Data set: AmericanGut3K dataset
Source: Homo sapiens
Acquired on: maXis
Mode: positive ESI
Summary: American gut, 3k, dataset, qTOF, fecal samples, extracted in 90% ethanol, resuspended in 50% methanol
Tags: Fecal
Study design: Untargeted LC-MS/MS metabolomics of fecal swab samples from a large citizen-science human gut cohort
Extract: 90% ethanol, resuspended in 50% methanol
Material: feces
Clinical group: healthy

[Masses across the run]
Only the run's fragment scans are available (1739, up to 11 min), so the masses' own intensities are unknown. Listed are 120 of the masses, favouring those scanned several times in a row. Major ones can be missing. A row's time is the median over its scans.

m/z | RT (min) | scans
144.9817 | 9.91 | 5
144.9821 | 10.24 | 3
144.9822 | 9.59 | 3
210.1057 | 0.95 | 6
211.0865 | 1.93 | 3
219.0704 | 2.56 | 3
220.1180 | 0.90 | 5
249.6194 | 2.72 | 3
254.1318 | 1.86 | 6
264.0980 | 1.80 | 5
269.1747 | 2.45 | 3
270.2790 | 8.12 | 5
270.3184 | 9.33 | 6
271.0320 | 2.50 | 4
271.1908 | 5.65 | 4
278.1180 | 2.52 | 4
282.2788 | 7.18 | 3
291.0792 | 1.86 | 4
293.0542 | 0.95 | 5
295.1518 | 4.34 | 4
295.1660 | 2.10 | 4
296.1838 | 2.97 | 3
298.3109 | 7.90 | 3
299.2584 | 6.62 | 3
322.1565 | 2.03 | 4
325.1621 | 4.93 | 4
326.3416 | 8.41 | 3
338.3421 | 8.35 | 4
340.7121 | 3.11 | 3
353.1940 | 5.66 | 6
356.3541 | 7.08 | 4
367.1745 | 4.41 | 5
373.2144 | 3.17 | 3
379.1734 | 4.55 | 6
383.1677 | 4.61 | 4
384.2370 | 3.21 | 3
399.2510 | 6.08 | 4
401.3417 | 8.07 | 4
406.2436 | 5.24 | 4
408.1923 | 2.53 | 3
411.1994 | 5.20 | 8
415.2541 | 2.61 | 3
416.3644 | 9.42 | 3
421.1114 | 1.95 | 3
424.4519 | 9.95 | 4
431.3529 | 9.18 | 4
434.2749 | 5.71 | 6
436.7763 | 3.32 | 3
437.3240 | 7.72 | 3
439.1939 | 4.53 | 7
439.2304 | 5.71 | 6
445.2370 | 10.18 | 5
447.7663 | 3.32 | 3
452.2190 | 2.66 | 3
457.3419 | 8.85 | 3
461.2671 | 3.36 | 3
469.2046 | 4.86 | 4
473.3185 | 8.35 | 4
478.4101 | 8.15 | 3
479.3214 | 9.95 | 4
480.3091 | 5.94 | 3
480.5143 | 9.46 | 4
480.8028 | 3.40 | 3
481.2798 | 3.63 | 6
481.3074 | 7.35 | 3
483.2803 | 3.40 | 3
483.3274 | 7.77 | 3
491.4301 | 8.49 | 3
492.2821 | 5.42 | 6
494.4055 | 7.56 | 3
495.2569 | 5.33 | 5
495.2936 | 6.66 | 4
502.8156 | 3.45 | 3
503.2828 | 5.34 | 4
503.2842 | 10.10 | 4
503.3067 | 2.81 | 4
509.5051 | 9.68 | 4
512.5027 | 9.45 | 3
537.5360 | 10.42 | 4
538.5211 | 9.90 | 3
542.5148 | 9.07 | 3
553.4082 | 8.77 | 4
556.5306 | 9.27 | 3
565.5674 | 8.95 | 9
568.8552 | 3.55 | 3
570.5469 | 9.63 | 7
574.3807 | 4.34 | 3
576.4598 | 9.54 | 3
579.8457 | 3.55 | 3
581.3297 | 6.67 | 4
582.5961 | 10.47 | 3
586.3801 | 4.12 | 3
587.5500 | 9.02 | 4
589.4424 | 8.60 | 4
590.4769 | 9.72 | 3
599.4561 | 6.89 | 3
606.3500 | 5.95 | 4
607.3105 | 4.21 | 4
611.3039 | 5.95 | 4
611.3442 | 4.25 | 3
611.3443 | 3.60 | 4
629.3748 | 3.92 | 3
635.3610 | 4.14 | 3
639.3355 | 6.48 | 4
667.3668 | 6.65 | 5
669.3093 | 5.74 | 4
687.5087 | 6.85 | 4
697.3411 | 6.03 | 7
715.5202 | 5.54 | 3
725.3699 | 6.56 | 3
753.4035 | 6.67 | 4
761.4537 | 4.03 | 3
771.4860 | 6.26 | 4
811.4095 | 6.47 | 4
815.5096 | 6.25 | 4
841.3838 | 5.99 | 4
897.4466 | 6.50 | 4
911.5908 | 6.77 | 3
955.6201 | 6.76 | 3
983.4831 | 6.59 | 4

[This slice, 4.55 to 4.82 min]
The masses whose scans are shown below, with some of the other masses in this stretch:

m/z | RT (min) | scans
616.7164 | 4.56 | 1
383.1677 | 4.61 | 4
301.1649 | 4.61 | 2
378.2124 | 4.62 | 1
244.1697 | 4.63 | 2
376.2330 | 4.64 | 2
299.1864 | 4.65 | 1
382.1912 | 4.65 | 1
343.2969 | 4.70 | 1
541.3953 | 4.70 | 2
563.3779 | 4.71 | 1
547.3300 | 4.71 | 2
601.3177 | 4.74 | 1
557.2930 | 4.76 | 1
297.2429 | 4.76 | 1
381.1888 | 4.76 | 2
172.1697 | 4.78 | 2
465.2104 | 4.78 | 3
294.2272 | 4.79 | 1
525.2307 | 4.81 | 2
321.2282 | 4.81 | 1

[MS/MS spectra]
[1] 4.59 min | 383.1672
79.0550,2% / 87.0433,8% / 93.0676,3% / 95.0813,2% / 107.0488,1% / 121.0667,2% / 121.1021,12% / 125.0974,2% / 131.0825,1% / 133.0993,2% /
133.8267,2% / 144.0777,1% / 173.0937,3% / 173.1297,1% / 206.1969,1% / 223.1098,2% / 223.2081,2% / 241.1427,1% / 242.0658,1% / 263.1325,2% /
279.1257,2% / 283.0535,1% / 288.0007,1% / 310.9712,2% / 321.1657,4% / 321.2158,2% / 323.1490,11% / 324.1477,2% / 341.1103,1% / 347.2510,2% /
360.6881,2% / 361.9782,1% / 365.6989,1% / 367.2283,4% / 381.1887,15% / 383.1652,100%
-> Best ion formula, uncertain: C17H28NaO8+.

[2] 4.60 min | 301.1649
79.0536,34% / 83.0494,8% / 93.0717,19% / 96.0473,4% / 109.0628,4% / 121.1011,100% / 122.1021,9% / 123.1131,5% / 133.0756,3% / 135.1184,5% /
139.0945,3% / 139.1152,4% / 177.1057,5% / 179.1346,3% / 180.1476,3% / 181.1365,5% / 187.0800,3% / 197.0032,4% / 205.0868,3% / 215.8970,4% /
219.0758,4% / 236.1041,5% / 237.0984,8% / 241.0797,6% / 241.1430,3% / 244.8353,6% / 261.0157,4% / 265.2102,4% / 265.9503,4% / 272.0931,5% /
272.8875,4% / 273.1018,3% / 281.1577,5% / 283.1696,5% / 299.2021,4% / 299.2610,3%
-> Ion C15H25O6+, likely [M+H]+ of C15H24O6; structure open. Estimated probability 0.81.
Peaks: m/z 121.1011 C9H13+ (C6H12O6 lost); m/z 83.0494 C5H7O+; m/z 79.0536 C6H7+

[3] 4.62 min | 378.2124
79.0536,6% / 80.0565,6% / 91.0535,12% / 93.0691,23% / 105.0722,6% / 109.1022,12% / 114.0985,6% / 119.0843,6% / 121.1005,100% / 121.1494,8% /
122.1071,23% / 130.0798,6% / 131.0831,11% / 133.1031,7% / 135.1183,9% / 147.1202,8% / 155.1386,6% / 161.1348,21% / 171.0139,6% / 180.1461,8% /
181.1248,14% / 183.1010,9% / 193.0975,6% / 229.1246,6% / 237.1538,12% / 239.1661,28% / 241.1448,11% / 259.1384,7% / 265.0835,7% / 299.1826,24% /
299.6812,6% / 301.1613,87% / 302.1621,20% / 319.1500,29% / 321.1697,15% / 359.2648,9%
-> Best ion formula, uncertain: C17H32NO8+. A better scan would help confirm this.

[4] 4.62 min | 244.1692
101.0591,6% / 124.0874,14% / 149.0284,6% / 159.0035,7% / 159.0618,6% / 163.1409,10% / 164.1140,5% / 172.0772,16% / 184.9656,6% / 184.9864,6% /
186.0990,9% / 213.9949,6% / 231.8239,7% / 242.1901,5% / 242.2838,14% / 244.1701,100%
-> Best ion formula, uncertain: C16H22NO+.

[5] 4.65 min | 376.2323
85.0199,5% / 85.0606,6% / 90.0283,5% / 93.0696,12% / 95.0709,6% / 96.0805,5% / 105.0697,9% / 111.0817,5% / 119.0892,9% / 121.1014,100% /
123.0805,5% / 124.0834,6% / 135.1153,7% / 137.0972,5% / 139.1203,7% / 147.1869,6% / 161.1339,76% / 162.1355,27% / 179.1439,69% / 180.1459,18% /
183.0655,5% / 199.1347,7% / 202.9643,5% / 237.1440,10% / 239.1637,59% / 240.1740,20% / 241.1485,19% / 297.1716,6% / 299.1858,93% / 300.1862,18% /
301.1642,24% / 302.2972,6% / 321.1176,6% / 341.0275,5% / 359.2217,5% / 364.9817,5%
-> Ion C18H34NO7+, likely [M+NH4]+ of C18H30O7; structure open. A better scan would help confirm this. Estimated probability 0.89.
Peaks: m/z 301.1642 C15H25O6+ (C3H9NO lost); m/z 299.1858 C16H27O5+ (C2H7NO2 lost); m/z 240.1740 C17H22N+; m/z 239.1637 C14H23O3+ (C4H11NO4 lost); m/z 183.0655 C9H11O4+; m/z 123.0805 C8H11O+; m/z 121.1014 C9H13+; m/z 105.0697 C8H9+; m/z 93.0696 C7H9+

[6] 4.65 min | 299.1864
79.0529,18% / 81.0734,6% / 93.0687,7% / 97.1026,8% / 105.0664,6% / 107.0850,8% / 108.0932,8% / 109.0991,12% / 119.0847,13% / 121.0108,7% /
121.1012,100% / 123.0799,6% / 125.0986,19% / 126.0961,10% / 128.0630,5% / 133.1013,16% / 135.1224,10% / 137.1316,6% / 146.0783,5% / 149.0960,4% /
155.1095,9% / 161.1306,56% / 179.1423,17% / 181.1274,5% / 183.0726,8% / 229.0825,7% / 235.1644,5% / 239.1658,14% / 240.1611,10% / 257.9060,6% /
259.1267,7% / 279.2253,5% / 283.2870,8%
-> Best ion formula, uncertain: C16H27O5+. Estimated probability 0.78.
Peaks: m/z 179.1423 C12H19O+ (C4H8O4 lost); m/z 149.0960 C10H13O+ (C6H14O4 lost); m/z 137.1316 C10H17+ (C6H10O5 lost); m/z 123.0799 C8H11O+ (C8H16O4 lost); m/z 121.1012 C9H13+ (C7H14O5 lost); m/z 119.0847 C9H11+ (C7H16O5 lost); m/z 107.0850 C8H11+ (C8H16O5 lost); m/z 93.0687 C7H9+
Structure candidates for C16H26O5 [M+H]+, most likely first: COC1OC(OC(C)=O)C23OCCC2C(C)CCC3C1C: 0.15; CC(=O)OCCCC(=O)C1(C)CC(OC(C)=O)CC1(C)C: 0.04; none of these: 0.81

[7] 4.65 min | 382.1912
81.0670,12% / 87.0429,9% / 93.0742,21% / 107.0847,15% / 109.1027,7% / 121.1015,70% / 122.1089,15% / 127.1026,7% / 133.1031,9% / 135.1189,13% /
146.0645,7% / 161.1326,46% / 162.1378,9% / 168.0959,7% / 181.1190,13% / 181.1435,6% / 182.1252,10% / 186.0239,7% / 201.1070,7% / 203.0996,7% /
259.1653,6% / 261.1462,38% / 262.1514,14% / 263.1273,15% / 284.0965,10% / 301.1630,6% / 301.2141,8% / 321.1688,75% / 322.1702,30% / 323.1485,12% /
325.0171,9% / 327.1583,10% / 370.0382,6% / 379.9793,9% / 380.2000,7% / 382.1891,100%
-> Best ion formula, uncertain: C18H30NaO7+. The selected precursor is its M+1 isotope peak. Estimated probability 0.62.

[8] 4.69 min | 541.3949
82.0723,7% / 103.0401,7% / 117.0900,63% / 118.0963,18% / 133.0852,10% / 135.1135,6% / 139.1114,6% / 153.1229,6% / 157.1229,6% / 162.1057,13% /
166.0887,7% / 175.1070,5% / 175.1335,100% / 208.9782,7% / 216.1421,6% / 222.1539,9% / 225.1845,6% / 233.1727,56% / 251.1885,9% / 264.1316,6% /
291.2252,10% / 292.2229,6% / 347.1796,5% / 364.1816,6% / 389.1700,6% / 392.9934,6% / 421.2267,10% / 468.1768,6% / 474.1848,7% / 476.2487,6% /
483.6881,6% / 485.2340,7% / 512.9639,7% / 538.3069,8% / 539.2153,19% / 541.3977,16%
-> Likely PPG (9), CC(O)COC(C)COC(C)COC(C)COC(C)COC(C)COC(C)COC(C)COC(C)CO (C27H56O10, [M+H]+). Estimated probability 0.83. Likely class: Organooxygen compounds.
Peaks: m/z 541.3977 C27H57O10+ (precursor); m/z 225.1845 C14H25O2+; m/z 175.1335 C9H19O3+; m/z 157.1229 C9H17O2+; m/z 139.1114 C9H15O+; m/z 117.0900 C6H13O2+
Structure candidates for C27H56O10 [M+H]+, most likely first: PPG (9), CC(O)COC(C)COC(C)COC(C)COC(C)COC(C)COC(C)COC(C)COC(C)CO: 0.83; none of these: 0.17

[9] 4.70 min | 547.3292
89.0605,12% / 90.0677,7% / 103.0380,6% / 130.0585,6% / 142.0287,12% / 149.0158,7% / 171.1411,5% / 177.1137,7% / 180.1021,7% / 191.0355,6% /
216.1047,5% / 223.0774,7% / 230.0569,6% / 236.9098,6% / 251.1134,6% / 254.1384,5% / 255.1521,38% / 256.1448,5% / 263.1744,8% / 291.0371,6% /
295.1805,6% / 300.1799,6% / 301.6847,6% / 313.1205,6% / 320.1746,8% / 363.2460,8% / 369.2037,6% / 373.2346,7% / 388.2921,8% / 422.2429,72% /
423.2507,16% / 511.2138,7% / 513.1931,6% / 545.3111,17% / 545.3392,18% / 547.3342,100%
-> Low-mass fragments fit 103.0380 C4H7O3+, 89.0605 C4H9O2+.

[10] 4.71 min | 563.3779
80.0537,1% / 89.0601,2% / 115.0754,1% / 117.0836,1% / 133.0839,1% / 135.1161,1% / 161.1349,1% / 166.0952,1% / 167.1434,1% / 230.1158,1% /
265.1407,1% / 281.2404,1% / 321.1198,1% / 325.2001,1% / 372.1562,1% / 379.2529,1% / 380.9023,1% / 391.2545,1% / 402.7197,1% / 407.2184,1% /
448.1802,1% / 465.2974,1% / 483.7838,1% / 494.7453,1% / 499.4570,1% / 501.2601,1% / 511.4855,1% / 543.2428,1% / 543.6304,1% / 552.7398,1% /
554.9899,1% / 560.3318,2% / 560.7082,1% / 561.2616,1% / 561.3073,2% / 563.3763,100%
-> Appears at about the same time as scan 8, and the two masses fit one molecule, C27H56O10, as [M+H]+ there and [M+Na]+ here. That would make the ion C27H56NaO10+.

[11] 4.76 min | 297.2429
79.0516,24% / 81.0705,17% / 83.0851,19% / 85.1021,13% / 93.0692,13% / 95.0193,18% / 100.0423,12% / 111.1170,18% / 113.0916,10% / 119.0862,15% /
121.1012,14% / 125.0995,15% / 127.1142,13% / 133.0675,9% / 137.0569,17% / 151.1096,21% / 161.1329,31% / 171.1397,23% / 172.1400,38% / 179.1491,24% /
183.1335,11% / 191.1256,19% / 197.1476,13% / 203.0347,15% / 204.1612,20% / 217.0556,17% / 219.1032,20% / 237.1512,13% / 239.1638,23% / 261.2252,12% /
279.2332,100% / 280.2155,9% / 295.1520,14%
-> Ion formula C18H33O3+; adduct and structure open.

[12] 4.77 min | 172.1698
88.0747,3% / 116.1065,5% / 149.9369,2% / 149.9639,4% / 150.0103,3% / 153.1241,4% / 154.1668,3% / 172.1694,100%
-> Ion C10H22NO+, likely [M+H]+ of C10H21NO; structure open.

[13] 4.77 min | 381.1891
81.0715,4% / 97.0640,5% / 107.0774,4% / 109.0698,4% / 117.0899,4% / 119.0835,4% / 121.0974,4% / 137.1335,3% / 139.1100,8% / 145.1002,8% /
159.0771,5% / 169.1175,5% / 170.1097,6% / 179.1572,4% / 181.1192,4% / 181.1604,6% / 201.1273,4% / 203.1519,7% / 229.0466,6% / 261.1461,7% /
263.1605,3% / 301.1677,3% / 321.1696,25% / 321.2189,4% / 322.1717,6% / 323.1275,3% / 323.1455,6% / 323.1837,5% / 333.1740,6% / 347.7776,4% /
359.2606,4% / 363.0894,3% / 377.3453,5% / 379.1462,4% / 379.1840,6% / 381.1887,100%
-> Ion formula C18H30NaO7+; adduct and structure open. A better scan would help confirm this.

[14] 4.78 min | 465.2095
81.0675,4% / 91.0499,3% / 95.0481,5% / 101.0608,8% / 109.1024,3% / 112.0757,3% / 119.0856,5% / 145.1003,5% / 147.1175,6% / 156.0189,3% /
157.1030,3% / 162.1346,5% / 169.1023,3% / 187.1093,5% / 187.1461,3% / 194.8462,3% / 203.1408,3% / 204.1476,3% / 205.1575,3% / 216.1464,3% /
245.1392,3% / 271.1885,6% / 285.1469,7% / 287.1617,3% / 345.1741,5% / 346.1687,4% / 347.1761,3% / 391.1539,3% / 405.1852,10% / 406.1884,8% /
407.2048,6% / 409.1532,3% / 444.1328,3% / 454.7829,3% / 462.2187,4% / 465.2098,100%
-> Best ion formula, uncertain: C22H34NaO9+.

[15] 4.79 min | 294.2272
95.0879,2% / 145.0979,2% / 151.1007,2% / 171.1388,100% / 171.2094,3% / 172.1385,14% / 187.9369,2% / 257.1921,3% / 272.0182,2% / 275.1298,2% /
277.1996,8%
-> Ion formula C14H32NO5+; adduct and structure open. Much of the strong signal is not assigned to this ion.

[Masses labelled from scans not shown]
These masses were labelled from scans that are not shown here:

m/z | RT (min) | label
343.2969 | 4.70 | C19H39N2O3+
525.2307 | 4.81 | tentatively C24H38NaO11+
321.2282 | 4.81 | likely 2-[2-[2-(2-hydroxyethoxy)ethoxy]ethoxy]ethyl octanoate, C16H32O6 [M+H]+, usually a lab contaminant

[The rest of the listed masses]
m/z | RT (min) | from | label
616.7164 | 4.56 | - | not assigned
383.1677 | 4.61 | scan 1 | tentatively C17H28NaO8+
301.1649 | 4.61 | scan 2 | probably C15H24O6 [M+H]+
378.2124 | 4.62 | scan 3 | tentatively C17H32NO8+
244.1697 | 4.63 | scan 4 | tentatively C16H22NO+
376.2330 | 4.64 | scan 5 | probably C18H30O7 [M+NH4]+
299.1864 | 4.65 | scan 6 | tentatively C16H27O5+
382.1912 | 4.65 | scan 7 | perhaps an isotope peak of C18H30NaO7+
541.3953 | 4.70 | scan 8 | likely PPG (9), C27H56O10 [M+H]+, usually a lab contaminant
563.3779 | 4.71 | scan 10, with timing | probably [M+Na]+ of the molecule that gives 541.3953 (likely PPG (9)), usually a lab contaminant
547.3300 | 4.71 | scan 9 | not assigned
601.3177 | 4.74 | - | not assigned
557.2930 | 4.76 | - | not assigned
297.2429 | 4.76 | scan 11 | probably C18H33O3+
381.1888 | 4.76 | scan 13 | probably C18H30NaO7+
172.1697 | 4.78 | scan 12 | probably C10H21NO [M+H]+
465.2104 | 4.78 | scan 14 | tentatively C22H34NaO9+
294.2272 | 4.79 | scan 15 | probably C14H32NO5+ (the spectrum may be mixed)

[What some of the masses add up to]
- At 4.70 min, 2 masses probably come from one molecule, likely PPG (9) (C27H56O10), usually a lab contaminant: 541.3953 [M+H]+ and 563.3779 [M+Na]+.